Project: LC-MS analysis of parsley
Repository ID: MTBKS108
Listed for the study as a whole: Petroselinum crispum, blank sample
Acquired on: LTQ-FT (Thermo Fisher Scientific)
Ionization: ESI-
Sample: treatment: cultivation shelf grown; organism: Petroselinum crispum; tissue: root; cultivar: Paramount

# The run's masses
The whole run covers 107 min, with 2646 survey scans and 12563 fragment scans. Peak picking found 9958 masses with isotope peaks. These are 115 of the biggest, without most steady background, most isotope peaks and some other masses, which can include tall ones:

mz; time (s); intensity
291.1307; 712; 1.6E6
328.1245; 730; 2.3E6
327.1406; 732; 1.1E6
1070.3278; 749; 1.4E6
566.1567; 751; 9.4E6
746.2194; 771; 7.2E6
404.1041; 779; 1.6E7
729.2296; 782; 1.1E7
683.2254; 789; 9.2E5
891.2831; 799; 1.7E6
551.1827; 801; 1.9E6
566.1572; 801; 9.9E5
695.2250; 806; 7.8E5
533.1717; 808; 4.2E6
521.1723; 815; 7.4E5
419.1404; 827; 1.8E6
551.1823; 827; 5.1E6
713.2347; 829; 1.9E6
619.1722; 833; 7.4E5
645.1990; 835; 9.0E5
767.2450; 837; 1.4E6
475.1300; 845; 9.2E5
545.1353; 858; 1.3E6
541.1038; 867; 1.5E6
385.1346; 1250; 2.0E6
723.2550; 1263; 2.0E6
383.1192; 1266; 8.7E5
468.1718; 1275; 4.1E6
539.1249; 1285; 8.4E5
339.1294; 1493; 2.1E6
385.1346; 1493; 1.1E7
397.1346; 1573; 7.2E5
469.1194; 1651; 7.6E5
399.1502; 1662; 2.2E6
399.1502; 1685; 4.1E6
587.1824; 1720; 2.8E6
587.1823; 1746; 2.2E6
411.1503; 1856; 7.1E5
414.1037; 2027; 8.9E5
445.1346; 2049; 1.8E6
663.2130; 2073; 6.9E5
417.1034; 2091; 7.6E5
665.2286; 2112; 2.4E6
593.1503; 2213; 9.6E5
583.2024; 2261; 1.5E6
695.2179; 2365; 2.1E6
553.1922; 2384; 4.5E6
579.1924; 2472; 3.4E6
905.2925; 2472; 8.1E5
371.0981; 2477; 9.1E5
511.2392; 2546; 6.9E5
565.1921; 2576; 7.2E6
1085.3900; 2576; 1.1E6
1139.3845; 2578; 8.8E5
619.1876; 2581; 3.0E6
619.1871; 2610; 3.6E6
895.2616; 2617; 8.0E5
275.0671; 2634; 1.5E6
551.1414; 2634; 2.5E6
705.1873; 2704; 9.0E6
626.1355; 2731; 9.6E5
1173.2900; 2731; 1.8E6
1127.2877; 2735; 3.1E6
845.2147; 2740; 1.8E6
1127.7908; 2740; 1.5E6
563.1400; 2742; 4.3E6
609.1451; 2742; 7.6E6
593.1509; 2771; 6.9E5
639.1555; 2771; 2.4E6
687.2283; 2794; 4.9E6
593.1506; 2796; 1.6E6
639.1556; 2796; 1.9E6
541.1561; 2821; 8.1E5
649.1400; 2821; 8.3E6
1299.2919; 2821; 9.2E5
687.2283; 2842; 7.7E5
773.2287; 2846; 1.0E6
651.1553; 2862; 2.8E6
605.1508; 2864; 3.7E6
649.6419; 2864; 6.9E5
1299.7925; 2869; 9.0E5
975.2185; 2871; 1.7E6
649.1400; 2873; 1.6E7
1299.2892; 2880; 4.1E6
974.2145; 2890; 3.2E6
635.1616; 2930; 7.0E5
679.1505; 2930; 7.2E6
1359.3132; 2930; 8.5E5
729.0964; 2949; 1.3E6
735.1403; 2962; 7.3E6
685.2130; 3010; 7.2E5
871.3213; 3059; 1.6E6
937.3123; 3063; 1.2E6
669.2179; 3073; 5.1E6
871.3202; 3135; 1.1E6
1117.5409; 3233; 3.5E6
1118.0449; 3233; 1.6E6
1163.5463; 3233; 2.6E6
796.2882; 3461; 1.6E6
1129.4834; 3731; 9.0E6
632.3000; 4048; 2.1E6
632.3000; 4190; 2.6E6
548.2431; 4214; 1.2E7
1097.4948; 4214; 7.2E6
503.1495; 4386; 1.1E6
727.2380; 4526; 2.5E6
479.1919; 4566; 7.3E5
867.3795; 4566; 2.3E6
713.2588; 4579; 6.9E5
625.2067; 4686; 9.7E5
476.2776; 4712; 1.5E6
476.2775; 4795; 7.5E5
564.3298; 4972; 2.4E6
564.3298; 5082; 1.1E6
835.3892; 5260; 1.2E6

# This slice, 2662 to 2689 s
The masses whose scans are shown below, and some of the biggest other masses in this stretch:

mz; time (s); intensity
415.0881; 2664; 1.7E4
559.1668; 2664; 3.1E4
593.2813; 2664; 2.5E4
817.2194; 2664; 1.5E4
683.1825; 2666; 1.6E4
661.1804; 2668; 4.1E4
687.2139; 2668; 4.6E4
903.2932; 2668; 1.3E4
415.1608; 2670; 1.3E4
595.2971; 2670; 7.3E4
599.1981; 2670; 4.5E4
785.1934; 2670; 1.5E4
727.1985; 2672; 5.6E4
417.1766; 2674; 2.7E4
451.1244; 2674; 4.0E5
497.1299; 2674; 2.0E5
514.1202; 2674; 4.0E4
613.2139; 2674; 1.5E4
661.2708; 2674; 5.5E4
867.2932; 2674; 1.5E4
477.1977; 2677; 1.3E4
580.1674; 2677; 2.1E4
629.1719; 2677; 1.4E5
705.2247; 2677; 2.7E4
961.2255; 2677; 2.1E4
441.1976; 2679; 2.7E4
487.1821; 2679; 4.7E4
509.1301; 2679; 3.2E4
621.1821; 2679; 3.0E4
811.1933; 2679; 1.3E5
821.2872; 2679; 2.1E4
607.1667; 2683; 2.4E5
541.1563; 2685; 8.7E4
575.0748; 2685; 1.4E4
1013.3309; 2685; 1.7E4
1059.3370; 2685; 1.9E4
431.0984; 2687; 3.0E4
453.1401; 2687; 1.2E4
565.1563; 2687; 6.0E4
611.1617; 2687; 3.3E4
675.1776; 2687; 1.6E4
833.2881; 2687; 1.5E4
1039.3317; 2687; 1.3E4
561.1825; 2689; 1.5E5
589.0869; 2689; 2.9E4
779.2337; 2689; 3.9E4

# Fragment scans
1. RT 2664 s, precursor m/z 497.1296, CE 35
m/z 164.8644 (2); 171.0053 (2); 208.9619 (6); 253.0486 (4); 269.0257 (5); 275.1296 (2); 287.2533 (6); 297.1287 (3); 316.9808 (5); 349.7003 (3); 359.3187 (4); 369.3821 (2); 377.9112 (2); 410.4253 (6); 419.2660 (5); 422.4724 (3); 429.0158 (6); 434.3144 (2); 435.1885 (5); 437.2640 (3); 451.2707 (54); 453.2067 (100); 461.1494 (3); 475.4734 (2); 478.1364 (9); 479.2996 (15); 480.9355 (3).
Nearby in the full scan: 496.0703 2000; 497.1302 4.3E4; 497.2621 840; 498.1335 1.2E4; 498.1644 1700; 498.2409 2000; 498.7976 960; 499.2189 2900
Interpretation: Tentative composition C22H25O13-. Much of the strong signal is not assigned to this ion.

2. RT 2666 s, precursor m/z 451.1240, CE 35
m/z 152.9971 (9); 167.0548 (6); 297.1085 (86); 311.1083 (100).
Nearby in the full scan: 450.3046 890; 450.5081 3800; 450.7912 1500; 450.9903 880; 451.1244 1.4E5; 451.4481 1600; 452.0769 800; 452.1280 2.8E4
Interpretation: Elutes with scan 1, and together they fit one molecule, C21H24O11, as [M+HCOO]- there and [M-H]- here. The ion is then C21H23O11-.

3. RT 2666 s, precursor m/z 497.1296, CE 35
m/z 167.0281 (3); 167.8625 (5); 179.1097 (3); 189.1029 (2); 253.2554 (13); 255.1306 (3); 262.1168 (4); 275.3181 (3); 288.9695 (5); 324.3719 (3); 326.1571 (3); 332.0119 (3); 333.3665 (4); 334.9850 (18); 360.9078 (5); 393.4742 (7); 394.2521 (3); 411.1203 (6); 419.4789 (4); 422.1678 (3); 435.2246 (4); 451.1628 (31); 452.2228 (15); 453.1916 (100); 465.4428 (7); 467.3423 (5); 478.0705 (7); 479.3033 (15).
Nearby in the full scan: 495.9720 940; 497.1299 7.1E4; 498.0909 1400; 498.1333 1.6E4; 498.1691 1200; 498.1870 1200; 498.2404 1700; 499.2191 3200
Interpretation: Tentative composition C22H25O13-. Much of the strong signal is not assigned to this ion.

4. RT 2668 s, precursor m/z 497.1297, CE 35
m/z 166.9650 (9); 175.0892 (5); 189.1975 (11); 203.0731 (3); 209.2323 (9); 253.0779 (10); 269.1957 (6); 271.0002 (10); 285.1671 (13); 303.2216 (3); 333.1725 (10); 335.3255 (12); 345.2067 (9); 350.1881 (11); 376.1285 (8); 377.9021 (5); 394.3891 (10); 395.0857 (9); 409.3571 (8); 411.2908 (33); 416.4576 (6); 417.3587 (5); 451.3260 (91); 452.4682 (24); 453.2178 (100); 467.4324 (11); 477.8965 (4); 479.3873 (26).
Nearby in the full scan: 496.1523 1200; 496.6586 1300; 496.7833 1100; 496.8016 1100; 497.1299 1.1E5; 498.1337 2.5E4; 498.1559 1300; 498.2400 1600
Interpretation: Tentative composition C22H25O13-. Another ion of the same compound would help confirm this. Much of the strong signal is not assigned to this ion.

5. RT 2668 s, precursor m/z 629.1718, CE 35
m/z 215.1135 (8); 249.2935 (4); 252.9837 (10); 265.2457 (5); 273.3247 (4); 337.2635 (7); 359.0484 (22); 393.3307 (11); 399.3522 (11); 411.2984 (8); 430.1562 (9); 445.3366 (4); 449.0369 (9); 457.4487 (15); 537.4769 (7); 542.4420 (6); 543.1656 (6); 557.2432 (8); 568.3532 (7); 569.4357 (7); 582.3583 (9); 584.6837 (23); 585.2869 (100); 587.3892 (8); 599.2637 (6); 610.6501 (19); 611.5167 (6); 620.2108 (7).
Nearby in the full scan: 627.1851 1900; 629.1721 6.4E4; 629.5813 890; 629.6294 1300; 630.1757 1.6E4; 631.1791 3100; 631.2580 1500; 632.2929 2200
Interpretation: Tentative composition C27H33O17-. Much of the strong signal is not assigned to this ion.

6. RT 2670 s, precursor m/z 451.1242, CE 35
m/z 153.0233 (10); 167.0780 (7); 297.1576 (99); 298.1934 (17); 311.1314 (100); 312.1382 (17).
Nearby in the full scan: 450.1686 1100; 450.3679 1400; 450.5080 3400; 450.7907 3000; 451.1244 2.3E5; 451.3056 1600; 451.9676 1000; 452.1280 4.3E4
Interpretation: Appears at about the same time as scan 1, and the two masses fit one molecule, C21H24O11, as [M+HCOO]- there and [M-H]- here. The ion is then C21H23O11-.

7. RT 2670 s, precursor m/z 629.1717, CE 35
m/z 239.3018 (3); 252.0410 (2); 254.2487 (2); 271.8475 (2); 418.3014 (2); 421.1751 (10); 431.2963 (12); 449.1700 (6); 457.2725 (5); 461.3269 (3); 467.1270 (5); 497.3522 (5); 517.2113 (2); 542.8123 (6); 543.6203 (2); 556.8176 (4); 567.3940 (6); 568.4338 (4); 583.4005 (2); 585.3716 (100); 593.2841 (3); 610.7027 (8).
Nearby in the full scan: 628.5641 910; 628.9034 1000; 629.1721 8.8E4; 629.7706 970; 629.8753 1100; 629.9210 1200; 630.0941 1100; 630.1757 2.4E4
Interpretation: Tentative composition C27H33O17-. Much of the strong signal is not assigned to this ion.

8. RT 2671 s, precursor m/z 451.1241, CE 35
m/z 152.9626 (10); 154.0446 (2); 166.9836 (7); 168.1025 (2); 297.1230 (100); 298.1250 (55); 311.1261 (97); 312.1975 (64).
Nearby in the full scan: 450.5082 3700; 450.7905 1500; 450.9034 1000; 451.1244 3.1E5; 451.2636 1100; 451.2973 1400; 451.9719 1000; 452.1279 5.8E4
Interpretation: Appears at about the same time as scan 1, and together they fit one molecule, C21H24O11, as [M+HCOO]- there and [M-H]- here. That would make the ion C21H23O11-.

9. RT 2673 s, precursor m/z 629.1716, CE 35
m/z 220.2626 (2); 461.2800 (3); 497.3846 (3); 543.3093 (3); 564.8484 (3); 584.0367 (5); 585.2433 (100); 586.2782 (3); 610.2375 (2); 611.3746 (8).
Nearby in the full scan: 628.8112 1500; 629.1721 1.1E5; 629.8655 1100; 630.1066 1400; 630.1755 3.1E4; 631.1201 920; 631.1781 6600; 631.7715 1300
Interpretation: Tentative composition C27H33O17-. A better scan would help confirm this. Much of the strong signal is not assigned to this ion.

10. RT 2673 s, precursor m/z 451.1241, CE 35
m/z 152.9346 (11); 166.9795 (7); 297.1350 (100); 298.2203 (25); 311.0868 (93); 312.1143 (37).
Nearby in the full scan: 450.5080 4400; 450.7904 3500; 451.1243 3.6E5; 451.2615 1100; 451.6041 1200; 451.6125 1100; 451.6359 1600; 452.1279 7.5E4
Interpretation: Comes out with scan 1, and together they fit one molecule, C21H24O11, as [M+HCOO]- there and [M-H]- here. The ion is then C21H23O11-.

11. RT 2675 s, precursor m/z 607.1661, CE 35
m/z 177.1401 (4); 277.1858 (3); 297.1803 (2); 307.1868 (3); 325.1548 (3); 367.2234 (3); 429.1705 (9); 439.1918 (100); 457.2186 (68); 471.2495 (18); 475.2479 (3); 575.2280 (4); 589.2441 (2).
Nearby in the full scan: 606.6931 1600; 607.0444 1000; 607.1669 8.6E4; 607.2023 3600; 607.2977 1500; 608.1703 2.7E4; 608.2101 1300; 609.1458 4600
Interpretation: Tentative composition C28H31O15-. A better scan would help confirm this. Much of the strong signal is not assigned to this ion.

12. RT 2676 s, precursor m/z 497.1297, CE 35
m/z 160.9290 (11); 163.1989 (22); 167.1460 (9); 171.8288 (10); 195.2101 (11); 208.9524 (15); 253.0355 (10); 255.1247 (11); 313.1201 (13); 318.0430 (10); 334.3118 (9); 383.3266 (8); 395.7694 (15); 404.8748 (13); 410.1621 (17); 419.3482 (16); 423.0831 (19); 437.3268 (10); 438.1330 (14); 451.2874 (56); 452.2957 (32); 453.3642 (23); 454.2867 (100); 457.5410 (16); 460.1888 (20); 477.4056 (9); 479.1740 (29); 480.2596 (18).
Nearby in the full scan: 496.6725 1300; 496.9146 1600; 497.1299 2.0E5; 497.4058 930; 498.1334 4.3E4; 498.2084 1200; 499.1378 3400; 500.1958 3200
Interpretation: Tentative composition C22H25O13-. Much of the strong signal is not assigned to this ion.

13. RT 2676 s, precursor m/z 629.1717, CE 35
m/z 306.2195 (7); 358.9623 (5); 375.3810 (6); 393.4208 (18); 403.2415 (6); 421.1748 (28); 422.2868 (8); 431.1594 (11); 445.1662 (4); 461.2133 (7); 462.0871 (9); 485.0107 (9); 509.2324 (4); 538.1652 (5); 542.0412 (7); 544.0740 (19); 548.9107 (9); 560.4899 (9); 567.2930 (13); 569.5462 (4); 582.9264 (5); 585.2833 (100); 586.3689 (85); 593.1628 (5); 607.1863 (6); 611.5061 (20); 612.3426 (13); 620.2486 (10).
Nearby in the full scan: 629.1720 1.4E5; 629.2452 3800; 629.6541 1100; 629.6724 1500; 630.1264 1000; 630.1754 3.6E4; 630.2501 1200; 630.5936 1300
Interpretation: Tentative composition C27H33O17-. A better scan would help confirm this. Much of the strong signal is not assigned to this ion.

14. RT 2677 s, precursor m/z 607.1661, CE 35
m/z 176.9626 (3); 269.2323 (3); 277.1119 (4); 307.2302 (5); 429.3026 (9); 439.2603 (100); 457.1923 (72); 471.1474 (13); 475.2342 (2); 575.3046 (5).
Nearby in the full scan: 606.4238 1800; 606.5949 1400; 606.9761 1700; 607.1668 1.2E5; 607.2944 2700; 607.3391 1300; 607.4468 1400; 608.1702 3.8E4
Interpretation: Tentative composition C28H31O15-. A better scan would help confirm this. Much of the strong signal is not assigned to this ion.

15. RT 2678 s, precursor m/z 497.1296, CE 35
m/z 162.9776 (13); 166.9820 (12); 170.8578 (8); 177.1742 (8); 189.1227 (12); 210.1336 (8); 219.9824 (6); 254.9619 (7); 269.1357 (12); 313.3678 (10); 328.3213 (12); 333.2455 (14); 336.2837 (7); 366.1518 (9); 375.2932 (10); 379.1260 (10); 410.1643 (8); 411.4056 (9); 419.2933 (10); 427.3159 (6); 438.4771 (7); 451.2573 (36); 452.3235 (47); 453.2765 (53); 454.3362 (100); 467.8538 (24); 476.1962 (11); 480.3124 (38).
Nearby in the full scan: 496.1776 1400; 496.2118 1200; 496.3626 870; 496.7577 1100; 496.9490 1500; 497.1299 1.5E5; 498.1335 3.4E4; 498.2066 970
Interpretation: Tentative composition C22H25O13-. Another ion of the same compound would help confirm this. Much of the strong signal is not assigned to this ion.

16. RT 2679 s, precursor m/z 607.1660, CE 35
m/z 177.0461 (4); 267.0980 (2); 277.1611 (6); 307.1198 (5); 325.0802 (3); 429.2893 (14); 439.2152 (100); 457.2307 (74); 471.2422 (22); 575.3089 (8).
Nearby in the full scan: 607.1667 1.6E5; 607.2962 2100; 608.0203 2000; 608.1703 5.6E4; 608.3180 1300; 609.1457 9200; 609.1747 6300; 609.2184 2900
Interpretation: Tentative composition C28H31O15-. A better scan would help confirm this. Much of the strong signal is not assigned to this ion.

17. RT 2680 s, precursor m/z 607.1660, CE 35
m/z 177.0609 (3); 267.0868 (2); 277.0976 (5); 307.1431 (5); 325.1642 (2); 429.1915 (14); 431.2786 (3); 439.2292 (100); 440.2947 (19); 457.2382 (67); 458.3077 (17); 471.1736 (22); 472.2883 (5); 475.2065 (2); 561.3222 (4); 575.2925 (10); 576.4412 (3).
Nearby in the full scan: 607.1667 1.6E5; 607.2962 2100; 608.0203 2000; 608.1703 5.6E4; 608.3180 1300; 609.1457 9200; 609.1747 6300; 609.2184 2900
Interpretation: Ion formula C28H31O15-; adduct and structure open. A better scan would help confirm this. Much of the strong signal is not assigned to this ion.

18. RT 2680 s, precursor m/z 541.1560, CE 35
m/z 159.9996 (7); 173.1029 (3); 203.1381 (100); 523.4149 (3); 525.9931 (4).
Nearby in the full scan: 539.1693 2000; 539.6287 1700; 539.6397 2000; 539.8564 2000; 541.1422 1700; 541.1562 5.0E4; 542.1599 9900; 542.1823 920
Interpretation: Unknown.

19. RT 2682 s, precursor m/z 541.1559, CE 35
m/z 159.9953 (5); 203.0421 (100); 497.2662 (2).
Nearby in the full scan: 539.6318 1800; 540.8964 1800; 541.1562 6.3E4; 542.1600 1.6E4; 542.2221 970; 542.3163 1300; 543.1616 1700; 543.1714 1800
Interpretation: Unknown.

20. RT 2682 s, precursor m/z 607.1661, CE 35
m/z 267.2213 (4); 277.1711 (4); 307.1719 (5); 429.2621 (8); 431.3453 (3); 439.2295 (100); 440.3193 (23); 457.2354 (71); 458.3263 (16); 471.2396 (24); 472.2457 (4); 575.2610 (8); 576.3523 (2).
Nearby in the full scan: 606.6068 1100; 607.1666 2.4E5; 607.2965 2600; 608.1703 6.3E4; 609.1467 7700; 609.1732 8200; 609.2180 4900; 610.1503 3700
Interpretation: Ion formula C28H31O15-; adduct and structure open. A better scan would help confirm this. Much of the strong signal is not assigned to this ion.

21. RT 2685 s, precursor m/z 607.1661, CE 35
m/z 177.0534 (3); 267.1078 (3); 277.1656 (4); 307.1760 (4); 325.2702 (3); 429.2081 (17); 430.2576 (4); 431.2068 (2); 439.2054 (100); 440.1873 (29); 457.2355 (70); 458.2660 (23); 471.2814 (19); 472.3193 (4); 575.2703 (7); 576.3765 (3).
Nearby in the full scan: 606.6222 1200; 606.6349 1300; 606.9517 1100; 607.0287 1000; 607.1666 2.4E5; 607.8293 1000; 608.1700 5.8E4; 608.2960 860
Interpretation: Ion formula C28H31O15-; adduct and structure open. A better scan would help confirm this. Much of the strong signal is not assigned to this ion.

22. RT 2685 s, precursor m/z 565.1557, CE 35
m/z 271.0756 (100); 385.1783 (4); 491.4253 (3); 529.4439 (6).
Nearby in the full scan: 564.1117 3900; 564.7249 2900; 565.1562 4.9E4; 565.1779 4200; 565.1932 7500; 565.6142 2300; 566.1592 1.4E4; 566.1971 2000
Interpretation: Tentative composition C26H29O14-. Another ion of the same compound would help confirm this. Estimated probability 0.72.
Peaks:
- 271.0756: C19H11O2-

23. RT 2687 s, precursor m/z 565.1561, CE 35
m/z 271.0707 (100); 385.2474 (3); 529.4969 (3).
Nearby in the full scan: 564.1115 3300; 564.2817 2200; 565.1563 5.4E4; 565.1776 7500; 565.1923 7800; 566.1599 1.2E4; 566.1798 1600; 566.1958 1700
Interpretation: Tentative composition C26H29O14-. Another ion of the same compound would help confirm this. Much of the strong signal is not assigned to this ion.

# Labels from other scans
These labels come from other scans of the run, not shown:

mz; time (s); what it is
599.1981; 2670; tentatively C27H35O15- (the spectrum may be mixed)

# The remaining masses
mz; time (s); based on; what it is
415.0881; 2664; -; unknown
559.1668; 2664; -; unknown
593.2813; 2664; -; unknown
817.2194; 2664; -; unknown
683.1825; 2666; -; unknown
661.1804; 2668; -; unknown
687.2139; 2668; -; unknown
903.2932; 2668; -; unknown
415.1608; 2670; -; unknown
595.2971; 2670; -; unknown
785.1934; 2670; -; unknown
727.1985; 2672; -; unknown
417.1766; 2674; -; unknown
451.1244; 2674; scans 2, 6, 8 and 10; tentatively C21H23O11- (the spectrum may be mixed), which with 497.1299 and 514.1202 fits [M-H]- of C21H24O11
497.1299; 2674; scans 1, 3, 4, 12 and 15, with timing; probably [M+HCOO]- of the molecule that gives 451.1244 (tentatively C21H24O11)
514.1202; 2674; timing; probably [M+NO3]- of the molecule that gives 451.1244 (tentatively C21H24O11)
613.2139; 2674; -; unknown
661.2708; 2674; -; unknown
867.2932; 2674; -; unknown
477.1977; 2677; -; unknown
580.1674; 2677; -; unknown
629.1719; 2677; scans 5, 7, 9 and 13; tentatively C27H33O17- (the spectrum may be mixed)
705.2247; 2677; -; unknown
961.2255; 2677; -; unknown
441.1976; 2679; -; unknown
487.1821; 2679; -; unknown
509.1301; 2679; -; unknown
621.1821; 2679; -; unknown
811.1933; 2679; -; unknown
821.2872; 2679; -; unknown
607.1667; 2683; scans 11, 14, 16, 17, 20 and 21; tentatively C28H31O15- (the spectrum may be mixed)
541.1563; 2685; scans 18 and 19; unknown
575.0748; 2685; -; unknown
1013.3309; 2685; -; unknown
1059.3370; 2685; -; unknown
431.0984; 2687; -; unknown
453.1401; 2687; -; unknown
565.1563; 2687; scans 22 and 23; tentatively C26H29O14-
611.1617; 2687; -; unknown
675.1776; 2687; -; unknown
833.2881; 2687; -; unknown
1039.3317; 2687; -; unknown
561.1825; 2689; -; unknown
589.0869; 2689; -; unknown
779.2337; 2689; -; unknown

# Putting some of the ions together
- At 2674 s, 3 masses probably come from one molecule, C21H24O11: 451.1244 [M-H]-, 497.1299 [M+HCOO]- and 514.1202 [M+NO3]-.